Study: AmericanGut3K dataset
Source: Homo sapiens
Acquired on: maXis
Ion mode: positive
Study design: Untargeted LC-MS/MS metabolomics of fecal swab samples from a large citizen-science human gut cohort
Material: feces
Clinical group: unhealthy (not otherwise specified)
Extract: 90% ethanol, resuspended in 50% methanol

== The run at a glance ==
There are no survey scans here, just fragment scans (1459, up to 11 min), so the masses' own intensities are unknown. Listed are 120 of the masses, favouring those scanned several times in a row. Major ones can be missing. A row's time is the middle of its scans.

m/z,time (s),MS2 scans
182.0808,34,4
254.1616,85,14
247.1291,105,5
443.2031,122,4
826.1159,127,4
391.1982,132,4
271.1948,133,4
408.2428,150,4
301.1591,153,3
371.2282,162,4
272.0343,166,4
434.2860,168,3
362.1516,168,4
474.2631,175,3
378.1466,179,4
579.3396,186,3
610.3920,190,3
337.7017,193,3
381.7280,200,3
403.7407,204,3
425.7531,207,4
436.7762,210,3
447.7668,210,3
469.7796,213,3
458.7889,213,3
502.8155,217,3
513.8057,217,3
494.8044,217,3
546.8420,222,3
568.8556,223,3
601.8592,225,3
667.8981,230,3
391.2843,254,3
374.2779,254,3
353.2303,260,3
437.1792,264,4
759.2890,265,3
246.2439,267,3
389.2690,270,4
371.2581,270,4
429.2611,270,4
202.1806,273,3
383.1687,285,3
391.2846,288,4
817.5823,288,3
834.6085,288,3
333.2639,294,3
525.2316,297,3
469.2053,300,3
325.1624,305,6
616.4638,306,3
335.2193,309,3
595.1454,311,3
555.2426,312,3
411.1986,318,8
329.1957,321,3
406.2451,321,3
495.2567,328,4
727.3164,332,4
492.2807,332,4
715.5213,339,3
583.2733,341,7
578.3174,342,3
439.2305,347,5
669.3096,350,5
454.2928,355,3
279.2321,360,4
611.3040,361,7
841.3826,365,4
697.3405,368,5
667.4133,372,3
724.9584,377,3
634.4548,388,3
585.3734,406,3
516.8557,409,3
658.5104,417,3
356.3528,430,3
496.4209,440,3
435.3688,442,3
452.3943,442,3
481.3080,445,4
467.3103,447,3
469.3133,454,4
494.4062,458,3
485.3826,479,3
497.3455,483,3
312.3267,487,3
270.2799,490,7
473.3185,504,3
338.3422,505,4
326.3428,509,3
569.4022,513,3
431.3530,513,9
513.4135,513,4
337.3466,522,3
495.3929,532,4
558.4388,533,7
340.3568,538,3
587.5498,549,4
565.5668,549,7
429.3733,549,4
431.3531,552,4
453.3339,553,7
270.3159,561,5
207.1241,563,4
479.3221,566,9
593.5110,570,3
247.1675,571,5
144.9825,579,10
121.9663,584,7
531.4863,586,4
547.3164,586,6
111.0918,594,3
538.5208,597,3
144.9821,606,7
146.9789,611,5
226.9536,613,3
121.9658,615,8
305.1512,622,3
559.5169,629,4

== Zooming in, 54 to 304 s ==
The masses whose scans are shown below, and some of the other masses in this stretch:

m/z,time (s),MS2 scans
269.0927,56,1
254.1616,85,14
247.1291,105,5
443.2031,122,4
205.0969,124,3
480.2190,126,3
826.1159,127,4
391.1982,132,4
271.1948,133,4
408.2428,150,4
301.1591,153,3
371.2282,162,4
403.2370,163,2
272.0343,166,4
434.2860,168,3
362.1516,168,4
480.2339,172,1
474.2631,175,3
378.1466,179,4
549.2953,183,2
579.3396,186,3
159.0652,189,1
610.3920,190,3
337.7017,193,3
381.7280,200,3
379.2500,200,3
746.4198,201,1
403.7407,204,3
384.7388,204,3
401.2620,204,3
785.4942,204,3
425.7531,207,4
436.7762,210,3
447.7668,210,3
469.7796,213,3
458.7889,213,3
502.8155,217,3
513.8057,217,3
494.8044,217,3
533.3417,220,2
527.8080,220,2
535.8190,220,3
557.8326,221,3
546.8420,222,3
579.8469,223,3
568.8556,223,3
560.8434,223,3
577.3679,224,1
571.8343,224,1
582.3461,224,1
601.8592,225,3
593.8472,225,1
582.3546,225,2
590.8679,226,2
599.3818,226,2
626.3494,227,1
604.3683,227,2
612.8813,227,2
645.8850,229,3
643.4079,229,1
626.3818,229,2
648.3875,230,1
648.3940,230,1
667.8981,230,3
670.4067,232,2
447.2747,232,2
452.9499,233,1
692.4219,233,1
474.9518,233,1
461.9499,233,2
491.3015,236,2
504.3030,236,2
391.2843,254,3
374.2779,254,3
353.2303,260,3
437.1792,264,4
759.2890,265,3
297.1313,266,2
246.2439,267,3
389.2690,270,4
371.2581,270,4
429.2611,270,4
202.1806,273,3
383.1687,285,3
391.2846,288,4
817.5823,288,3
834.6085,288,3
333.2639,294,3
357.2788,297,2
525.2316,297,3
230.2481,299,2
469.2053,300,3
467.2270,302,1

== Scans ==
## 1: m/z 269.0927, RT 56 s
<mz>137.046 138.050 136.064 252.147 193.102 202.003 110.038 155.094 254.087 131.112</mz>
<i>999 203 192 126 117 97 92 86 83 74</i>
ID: Ranked ion formulas (unconfirmed): C15H13N2O3+, score 0.31.

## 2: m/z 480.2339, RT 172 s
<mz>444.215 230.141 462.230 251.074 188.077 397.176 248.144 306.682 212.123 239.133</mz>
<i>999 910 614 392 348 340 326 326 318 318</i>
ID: Composition C23H34N3O8+; not identified further. This scan alone may not settle the call.

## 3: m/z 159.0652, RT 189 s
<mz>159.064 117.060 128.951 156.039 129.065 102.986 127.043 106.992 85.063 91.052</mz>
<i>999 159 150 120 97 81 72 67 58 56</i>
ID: Tentative composition C7H11O4+. May be an in-source fragment.

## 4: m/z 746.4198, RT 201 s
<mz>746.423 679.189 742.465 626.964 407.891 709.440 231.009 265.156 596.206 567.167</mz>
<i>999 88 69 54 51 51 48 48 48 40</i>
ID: Tentative composition C31H65NNaO17+. Another ion of the same compound would help confirm this.

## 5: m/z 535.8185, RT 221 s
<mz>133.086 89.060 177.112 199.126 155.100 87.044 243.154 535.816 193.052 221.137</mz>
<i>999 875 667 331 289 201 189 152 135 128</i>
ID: Small ions: 89.060 C4H9O2+, 87.044 C4H7O2+.

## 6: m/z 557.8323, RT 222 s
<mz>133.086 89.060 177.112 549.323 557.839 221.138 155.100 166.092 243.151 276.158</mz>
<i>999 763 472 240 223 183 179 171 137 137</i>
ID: Small ions: 89.060 C4H9O2+.

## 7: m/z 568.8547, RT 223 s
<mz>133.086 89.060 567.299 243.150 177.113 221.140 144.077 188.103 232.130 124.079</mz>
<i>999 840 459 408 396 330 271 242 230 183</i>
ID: Small ions: 89.060 C4H9O2+.

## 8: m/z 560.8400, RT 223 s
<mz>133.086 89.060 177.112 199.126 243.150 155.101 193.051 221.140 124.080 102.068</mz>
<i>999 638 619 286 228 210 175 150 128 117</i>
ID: Small ions: 89.060 C4H9O2+.

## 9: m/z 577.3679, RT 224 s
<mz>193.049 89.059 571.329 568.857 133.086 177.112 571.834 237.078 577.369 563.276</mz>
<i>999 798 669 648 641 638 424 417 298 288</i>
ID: Small ions: 89.059 C4H9O2+.

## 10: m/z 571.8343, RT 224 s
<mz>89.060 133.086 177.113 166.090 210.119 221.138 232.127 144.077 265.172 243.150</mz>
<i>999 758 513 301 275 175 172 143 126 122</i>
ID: Small ions: 89.060 C4H9O2+.

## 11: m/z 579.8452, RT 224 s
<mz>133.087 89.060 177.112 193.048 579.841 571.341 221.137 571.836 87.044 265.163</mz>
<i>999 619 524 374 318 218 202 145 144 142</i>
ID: Small ions: 89.060 C4H9O2+, 87.044 C4H7O2+.

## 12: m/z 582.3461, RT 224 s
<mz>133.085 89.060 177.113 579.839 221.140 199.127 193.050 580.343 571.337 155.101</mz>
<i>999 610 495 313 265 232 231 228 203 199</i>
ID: Small ions: 89.060 C4H9O2+.

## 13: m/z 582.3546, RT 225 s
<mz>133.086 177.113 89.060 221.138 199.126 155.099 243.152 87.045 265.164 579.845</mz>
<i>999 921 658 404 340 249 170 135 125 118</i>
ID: Small ions: 89.060 C4H9O2+, 87.045 C4H7O2+.

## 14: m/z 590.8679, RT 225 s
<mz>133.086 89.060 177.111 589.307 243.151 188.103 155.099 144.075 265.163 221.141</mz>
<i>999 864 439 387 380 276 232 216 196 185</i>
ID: Small ions: 89.060 C4H9O2+.

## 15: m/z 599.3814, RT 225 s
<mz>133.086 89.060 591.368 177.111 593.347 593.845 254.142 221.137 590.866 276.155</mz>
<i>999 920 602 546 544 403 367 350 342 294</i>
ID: Small ions: 89.060 C4H9O2+.

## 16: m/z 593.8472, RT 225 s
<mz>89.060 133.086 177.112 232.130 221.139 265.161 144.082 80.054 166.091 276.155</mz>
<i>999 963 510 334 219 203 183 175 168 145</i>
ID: Small ions: 144.082 C10H10N+, 89.060 C4H9O2+.

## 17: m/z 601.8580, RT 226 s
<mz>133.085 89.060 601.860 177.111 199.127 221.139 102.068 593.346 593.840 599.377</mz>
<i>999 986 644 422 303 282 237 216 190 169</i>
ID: Small ions: 89.060 C4H9O2+.

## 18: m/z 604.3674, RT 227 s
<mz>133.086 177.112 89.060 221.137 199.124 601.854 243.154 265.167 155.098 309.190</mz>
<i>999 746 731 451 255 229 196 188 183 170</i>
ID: Tentative composition C30H54NO11+. This scan alone may not settle the call.
Peaks:
- m/z 309.190 C14H29O7+
- m/z 265.167 C12H25O6+
- m/z 221.137 C10H21O5+
- m/z 89.060 C4H9O2+

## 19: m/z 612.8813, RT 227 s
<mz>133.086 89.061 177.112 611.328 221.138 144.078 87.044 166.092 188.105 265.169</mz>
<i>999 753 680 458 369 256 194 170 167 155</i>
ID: Small ions: 89.061 C4H9O2+, 87.044 C4H7O2+.

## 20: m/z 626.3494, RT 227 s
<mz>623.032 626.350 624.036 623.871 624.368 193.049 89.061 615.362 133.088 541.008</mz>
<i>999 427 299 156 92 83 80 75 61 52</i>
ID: Tentative composition C30H53NNaO11+. Another ion of the same compound would help confirm this. Some main peaks are unassigned, so the spectrum may be mixed.

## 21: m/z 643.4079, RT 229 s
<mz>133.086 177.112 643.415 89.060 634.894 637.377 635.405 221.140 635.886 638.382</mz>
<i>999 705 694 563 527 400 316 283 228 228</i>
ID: Small ions: 89.060 C4H9O2+.

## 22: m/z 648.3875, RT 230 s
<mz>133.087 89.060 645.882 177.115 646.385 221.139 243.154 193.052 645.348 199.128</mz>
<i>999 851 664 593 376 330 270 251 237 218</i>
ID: Small ions: 89.060 C4H9O2+.

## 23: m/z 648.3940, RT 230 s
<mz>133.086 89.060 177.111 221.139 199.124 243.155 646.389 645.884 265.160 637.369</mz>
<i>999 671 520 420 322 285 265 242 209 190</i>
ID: Tentative composition C32H58NO12+. This scan alone may not settle the call.
Peaks:
- m/z 265.160 C19H21O+
- m/z 221.139 C10H21O5+
- m/z 89.060 C4H9O2+

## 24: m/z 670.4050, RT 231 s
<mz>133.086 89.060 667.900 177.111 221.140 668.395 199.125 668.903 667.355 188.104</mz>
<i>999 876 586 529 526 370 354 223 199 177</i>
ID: Small ions: 89.060 C4H9O2+.

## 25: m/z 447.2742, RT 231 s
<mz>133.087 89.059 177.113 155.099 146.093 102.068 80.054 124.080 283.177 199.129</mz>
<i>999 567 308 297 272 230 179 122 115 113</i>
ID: Small ions: 89.059 C4H9O2+.

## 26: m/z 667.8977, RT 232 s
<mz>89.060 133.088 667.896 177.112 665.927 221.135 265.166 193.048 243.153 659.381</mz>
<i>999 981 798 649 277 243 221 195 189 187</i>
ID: Small ions: 89.060 C4H9O2+.

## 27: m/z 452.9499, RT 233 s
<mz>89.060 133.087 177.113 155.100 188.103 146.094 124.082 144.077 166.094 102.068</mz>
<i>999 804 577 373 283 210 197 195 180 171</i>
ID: Small ions: 144.077 C5H10N3O2+, 89.060 C4H9O2+. Ranked ion formulas (unconfirmed): C12H17BrCl2KN4O3+, score 0.28.

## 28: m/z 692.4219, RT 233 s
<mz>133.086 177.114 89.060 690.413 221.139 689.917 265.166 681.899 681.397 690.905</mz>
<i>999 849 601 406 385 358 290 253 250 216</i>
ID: Tentative composition C34H62NO13+. This scan alone may not settle the call.

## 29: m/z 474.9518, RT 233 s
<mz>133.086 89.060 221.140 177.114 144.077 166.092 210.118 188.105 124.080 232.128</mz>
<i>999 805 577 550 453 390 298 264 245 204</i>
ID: Small ions: 144.077 C5H10N3O2+, 89.060 C4H9O2+.

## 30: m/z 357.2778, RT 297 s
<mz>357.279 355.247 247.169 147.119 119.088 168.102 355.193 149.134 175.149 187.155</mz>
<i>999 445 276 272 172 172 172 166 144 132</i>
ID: Composition C24H37O2+; not identified further. This scan alone may not settle the call. Some main peaks are unassigned, so the spectrum may be mixed.

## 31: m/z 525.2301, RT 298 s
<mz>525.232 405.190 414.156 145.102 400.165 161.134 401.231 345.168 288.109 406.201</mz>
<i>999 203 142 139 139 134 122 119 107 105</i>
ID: Tentative composition C24H38NaO11+. This scan alone may not settle the call.

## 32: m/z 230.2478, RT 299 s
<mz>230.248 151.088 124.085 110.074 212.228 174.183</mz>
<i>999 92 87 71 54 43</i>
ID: Tentative composition C14H32NO+.

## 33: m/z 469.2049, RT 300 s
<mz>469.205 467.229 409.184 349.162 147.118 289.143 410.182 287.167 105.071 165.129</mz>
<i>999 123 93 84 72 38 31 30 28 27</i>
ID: Tentative composition C21H34NaO10+. This scan alone may not settle the call.

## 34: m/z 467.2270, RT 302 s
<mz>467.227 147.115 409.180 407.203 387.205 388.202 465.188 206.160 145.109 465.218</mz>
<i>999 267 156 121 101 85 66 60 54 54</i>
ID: Tentative composition C22H36NaO9+. This scan alone may not settle the call.

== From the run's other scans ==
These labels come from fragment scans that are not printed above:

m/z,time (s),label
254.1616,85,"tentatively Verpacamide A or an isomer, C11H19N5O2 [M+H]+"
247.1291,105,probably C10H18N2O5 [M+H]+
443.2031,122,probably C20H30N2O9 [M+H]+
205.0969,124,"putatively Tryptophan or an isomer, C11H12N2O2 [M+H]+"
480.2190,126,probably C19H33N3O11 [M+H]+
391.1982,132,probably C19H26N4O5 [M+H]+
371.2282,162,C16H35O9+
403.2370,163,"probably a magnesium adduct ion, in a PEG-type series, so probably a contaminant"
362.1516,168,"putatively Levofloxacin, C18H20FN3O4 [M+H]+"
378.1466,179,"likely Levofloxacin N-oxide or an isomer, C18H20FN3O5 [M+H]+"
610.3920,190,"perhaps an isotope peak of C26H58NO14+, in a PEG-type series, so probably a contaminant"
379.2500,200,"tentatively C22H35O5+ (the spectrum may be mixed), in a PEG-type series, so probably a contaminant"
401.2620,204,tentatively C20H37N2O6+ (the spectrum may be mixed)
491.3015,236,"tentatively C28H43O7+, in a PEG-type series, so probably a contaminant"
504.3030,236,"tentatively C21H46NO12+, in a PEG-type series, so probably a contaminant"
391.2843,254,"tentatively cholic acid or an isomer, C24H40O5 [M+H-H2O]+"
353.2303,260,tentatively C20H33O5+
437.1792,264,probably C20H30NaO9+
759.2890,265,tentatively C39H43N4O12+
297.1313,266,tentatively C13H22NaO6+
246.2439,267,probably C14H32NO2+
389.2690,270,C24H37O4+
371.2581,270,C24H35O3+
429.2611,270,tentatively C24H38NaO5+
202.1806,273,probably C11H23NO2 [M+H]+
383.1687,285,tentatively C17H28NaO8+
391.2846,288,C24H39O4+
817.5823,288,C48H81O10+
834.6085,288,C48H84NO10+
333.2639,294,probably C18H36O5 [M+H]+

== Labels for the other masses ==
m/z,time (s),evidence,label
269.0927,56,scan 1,unknown
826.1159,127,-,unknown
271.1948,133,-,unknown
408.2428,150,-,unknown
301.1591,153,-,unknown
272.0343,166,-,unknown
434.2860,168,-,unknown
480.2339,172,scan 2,probably C23H34N3O8+
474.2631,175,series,"probably a PEG-type polymer or detergent, in a series with steps of C2H4O"
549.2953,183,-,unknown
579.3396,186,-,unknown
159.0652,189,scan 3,tentatively C7H11O4+
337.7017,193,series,"probably a PEG-type polymer or detergent, in a series with steps of C2H4O"
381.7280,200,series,"probably a PEG-type polymer or detergent, in a series with steps of C2H4O"
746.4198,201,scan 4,tentatively C31H65NNaO17+
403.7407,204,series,"probably a PEG-type polymer or detergent, in a series with steps of C2H4O"
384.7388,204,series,"probably a PEG-type polymer or detergent, in a series with steps of C2H4O"
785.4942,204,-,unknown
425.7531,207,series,"probably a PEG-type polymer or detergent, in a series with steps of C2H4O"
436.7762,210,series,"probably a PEG-type polymer or detergent, in a series with steps of C2H4O"
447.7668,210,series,"probably a PEG-type polymer or detergent, in a series with steps of C2H4O"
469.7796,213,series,"probably a PEG-type polymer or detergent, in a series with steps of C2H4O"
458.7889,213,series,"probably a PEG-type polymer or detergent, in a series with steps of C2H4O"
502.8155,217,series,"probably a PEG-type polymer or detergent, in a series with steps of C2H4O"
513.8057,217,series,"probably a PEG-type polymer or detergent, in a series with steps of C2H4O"
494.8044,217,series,"probably a PEG-type polymer or detergent, in a series with steps of C2H4O"
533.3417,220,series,"probably a PEG-type polymer or detergent, in a series with steps of C2H4O"
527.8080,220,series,"probably a PEG-type polymer or detergent, in a series with steps of C2H4O"
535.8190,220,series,"probably a PEG-type polymer or detergent, in a series with steps of C2H4O"
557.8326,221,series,"probably a PEG-type polymer or detergent, in a series with steps of C2H4O"
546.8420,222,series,"probably a PEG-type polymer or detergent, in a series with steps of C2H4O"
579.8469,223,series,"probably a PEG-type polymer or detergent, in a series with steps of C2H4O"
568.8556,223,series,"probably a PEG-type polymer or detergent, in a series with steps of C2H4O"
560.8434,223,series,"probably a PEG-type polymer or detergent, in a series with steps of C2H4O"
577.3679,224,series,"probably a PEG-type polymer or detergent, in a series with steps of C2H4O"
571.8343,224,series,"probably a PEG-type polymer or detergent, in a series with steps of C2H4O"
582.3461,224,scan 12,unknown
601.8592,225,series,"probably a PEG-type polymer or detergent, in a series with steps of C2H4O"
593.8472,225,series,"probably a PEG-type polymer or detergent, in a series with steps of C2H4O"
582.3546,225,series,"probably a PEG-type polymer or detergent, in a series with steps of C2H4O"
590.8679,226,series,"probably a PEG-type polymer or detergent, in a series with steps of C2H4O"
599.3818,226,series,"probably a PEG-type polymer or detergent, in a series with steps of C2H4O"
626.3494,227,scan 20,tentatively C30H53NNaO11+ (the spectrum may be mixed)
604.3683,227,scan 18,"tentatively C30H54NO11+, in a PEG-type series, so probably a contaminant"
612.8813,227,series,"probably a PEG-type polymer or detergent, in a series with steps of C2H4O"
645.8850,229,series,"probably a PEG-type polymer or detergent, in a series with steps of C2H4O"
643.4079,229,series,"probably a PEG-type polymer or detergent, in a series with steps of C2H4O"
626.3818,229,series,"probably a PEG-type polymer or detergent, in a series with steps of C2H4O"
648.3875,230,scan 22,unknown
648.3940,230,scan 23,"tentatively C32H58NO12+, in a PEG-type series, so probably a contaminant"
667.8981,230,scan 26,unknown
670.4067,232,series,"probably a PEG-type polymer or detergent, in a series with steps of C2H4O"
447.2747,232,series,"probably a PEG-type polymer or detergent, in a series with steps of C2H4O"
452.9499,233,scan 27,unknown
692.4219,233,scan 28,"tentatively C34H62NO13+, in a PEG-type series, so probably a contaminant"
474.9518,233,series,"probably a PEG-type polymer or detergent, in a series with steps of C2H4O"
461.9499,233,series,"probably a PEG-type polymer or detergent, in a series with steps of C2H4O"
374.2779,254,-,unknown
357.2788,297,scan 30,probably C24H37O2+ (the spectrum may be mixed)
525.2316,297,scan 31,tentatively C24H38NaO11+
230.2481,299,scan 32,tentatively C14H32NO+
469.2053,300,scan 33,tentatively C21H34NaO10+
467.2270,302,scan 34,tentatively C22H36NaO9+